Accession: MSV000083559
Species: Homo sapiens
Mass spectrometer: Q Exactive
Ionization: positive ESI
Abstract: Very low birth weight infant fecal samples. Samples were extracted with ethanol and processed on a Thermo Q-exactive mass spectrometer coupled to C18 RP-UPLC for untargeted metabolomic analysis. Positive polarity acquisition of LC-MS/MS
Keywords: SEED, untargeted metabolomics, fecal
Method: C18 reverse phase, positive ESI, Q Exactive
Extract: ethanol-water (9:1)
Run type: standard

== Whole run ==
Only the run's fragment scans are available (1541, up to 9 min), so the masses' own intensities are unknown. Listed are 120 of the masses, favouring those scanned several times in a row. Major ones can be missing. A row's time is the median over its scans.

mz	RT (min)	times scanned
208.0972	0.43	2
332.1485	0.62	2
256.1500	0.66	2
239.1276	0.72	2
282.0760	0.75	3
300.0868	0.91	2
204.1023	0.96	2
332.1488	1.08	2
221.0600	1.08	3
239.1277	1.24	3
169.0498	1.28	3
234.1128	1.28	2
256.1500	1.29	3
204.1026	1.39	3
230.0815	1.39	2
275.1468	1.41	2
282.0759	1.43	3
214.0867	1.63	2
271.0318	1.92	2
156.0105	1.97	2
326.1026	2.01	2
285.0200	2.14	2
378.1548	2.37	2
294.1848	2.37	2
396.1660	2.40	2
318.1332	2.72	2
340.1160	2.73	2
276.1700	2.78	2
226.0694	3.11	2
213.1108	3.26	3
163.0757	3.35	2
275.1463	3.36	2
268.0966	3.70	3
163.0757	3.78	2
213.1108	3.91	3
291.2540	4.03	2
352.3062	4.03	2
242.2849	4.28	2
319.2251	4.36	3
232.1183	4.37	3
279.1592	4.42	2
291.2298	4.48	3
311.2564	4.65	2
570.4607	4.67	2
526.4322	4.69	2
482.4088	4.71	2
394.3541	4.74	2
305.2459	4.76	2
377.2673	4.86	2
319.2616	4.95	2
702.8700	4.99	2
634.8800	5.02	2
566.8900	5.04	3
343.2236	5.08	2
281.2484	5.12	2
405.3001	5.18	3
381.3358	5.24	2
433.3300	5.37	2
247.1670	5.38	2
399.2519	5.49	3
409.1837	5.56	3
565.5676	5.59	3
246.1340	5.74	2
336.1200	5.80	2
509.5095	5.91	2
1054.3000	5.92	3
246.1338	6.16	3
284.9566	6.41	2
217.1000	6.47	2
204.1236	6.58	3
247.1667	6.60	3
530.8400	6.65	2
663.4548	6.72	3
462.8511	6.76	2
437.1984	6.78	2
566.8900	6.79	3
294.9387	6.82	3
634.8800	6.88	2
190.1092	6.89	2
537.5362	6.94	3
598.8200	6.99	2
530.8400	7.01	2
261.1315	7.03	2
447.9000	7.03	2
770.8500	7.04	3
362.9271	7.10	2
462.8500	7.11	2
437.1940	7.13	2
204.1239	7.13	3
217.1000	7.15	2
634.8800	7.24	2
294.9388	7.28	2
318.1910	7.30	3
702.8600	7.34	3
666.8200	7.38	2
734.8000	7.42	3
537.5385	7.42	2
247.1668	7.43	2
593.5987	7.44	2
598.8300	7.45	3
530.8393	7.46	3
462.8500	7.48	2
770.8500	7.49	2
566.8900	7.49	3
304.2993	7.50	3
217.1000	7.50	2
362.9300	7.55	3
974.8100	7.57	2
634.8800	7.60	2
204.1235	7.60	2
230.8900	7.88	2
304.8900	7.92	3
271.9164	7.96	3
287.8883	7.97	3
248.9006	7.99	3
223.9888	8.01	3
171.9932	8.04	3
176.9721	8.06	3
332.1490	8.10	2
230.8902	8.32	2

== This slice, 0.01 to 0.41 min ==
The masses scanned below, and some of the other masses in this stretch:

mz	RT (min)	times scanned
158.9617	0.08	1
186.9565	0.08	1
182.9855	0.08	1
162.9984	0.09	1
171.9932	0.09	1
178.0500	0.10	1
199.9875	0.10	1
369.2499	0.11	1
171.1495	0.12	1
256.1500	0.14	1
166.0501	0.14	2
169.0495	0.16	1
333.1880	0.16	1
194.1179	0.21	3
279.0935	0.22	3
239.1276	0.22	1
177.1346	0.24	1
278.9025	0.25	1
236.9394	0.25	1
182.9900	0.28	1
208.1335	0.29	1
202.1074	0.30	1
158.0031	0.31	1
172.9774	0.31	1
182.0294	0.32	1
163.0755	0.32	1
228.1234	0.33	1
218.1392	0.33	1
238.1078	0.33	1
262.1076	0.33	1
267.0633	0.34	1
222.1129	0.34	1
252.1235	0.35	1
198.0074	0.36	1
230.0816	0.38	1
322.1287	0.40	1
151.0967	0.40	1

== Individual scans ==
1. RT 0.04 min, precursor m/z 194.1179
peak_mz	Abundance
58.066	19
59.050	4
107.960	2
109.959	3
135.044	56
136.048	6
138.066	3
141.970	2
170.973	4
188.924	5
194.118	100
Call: C11H16NO2+; most likely C11H15NO2 as [M+H]+. No structure assigned.
Chance of each structure for C11H15NO2 [M+H]+:
Butyl 4-aminobenzoate, CCCCOC(=O)c1ccc(N)cc1, p=20%
pentyl pyridine-4-carboxylate, CCCCCOC(=O)c1ccncc1, p=4%
none of these, p=76%
Assigned peaks:
m/z 194.118 C11H16NO2+ precursor
m/z 135.044 C8H7O2+ (loss of C3H9N)
m/z 59.050 C3H7O+
m/z 58.066 C3H8N+

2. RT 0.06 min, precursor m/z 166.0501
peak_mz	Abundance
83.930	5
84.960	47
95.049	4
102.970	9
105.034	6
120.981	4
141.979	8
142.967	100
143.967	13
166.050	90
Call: Tentative composition C8H8NO3+. This scan alone may not settle the call. Some main peaks are unassigned, so the spectrum may be mixed.

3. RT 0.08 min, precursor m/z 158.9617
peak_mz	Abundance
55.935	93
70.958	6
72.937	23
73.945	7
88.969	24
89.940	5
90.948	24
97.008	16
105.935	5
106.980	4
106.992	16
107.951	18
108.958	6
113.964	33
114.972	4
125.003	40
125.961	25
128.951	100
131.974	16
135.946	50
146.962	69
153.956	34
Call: Likely salt cluster ion.

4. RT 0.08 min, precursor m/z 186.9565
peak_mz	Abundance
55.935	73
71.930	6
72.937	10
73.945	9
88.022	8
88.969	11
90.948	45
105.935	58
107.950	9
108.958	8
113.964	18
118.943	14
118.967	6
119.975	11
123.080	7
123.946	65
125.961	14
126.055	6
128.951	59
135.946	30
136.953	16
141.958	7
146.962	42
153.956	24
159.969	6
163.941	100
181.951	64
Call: Likely inorganic or metal-containing ion.

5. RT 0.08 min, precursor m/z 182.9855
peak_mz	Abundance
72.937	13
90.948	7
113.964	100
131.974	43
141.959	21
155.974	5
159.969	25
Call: Reads as iron adduct ion (FeC5H7N2O2+). This scan alone may not settle the call.

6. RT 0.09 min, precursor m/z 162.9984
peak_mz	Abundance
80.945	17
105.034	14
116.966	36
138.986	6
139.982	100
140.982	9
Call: Likely inorganic or metal-containing ion.

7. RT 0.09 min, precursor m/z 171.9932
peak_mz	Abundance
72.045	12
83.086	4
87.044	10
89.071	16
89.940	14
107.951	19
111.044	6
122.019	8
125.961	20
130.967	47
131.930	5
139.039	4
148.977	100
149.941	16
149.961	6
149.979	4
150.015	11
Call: Likely inorganic or metal-containing ion.

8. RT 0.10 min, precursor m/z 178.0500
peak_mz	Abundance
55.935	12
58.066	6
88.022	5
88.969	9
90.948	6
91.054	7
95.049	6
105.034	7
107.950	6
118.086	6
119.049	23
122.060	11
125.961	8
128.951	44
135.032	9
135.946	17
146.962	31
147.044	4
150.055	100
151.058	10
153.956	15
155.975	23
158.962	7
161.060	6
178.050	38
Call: Tentative composition C9H8NO3+.

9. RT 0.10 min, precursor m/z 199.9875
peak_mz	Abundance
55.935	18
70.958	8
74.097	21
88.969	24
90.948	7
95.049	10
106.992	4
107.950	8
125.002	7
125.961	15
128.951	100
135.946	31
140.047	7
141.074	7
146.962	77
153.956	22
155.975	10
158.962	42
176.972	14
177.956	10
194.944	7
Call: Likely inorganic or metal-containing ion.

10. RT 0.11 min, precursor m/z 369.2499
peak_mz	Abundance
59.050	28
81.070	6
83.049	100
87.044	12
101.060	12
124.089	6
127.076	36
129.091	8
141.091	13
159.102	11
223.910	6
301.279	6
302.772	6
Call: Tentative composition C17H37O8+.
Chance of each structure for C17H36O8 [M+H]+:
OCCCOCC(COCCCO)(COCCCO)COCCCO, p=13%
pentaerythritol propoxylate (5/4 PO/OH), CC(O)COCC(COCC(C)O)(COCC(C)O)COCC(C)O, p=13%
none of these, p=74%
Assigned peaks:
m/z 159.102 C8H15O3+
m/z 141.091 C8H13O2+
m/z 129.091 C7H13O2+
m/z 127.076 C7H11O2+
m/z 101.060 C5H9O2+
m/z 87.044 C4H7O2+
m/z 83.049 C5H7O+
m/z 81.070 C6H9+
m/z 59.050 C3H7O+

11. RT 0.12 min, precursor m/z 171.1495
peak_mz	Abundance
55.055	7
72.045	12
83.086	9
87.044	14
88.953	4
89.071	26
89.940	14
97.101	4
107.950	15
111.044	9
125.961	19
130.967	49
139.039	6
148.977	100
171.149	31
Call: Tentative composition C9H19N2O+. Some main peaks are unassigned, so the spectrum may be mixed.

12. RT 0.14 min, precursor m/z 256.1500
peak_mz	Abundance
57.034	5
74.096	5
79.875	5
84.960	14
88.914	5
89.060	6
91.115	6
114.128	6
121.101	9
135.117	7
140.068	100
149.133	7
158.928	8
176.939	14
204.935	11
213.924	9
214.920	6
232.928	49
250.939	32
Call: By mass alone: 149.133 C11H17+, 114.128 C7H16N+, 89.060 C4H9O2+, 74.096 C4H12N+, 57.034 C3H5O+. No confident formula. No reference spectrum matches.

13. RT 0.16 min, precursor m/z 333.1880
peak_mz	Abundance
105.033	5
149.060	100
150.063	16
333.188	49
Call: C14H30NaO7+; most likely C14H30O7 as [M+Na]+. No structure assigned. Class: Organooxygen compounds. Another ion of the same compound would help confirm this.
Assigned peaks:
m/z 333.188 C14H30NaO7+ precursor
m/z 149.060 C9H9O2+
m/z 105.033 C7H5O+

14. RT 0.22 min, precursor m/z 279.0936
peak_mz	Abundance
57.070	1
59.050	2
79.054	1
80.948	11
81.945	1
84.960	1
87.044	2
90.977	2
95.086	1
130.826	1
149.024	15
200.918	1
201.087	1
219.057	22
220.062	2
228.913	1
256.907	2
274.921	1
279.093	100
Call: Ion formula C18H16OP+; adduct and structure open. This scan alone may not settle the call.

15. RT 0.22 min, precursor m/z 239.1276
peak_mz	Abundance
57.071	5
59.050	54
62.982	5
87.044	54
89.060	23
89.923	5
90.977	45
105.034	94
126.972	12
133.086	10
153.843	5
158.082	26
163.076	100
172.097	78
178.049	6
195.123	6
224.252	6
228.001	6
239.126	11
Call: C13H19O4+; most likely C13H18O4 as [M+H]+. No structure assigned. Class: Benzene and substituted derivatives.
Assigned peaks:
m/z 239.126 C13H19O4+ precursor
m/z 163.076 C10H11O2+ (loss of C3H8O2)
m/z 133.086 C6H13O3+
m/z 105.034 C7H5O+
m/z 89.060 C4H9O2+
m/z 87.044 C4H7O2+
m/z 59.050 C3H7O+
m/z 57.071 C4H9+

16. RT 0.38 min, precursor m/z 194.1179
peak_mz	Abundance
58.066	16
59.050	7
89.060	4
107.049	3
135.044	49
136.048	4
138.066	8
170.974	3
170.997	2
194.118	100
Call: C11H16NO2+; most likely C11H15NO2 as [M+H]+. No structure assigned.
Chance of each structure for C11H15NO2 [M+H]+:
Butyl 4-aminobenzoate, CCCCOC(=O)c1ccc(N)cc1, p=20%
pentyl pyridine-4-carboxylate, CCCCCOC(=O)c1ccncc1, p=4%
none of these, p=76%
Assigned peaks:
m/z 194.118 C11H16NO2+ precursor
m/z 135.044 C8H7O2+ (loss of C3H9N)
m/z 107.049 C7H7O+ (loss of C4H9NO)
m/z 59.050 C3H7O+
m/z 58.066 C3H8N+

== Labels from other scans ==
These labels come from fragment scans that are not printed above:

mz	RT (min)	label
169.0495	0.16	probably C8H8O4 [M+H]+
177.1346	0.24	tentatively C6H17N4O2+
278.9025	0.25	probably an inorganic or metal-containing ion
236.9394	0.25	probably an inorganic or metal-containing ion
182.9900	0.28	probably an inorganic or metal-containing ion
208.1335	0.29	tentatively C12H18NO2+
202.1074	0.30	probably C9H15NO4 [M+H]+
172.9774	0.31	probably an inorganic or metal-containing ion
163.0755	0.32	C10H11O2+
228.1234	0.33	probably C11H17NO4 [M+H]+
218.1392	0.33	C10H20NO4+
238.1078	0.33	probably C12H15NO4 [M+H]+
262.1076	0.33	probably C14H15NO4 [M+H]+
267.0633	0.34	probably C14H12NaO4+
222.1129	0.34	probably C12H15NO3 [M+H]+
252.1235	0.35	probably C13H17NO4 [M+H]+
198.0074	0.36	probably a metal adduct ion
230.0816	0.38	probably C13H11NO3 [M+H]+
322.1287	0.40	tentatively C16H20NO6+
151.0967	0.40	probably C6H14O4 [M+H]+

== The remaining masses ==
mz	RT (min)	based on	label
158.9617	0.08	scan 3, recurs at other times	probably a salt cluster ion (perhaps background, or a peak's tail)
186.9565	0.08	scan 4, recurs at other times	probably an inorganic or metal-containing ion (perhaps background, or a peak's tail)
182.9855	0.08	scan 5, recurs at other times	probably an iron adduct ion (perhaps background, or a peak's tail)
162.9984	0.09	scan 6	probably an inorganic or metal-containing ion
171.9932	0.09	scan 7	probably an inorganic or metal-containing ion
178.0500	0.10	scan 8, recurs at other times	tentatively C9H8NO3+ (perhaps background, or a peak's tail)
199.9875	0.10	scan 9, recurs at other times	probably an inorganic or metal-containing ion (perhaps background, or a peak's tail)
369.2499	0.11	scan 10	tentatively C17H37O8+
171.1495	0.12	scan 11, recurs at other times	tentatively C9H19N2O+ (the spectrum may be mixed) (perhaps background, or a peak's tail)
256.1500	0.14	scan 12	unlabelled
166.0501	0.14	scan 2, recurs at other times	tentatively C8H8NO3+ (the spectrum may be mixed) (perhaps background, or a peak's tail)
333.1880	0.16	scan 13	probably C14H30O7 [M+Na]+
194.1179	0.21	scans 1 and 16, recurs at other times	probably C11H15NO2 [M+H]+ (perhaps background, or a peak's tail)
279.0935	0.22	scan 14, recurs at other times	probably C18H16OP+ (perhaps background, or a peak's tail)
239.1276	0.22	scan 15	probably C13H18O4 [M+H]+
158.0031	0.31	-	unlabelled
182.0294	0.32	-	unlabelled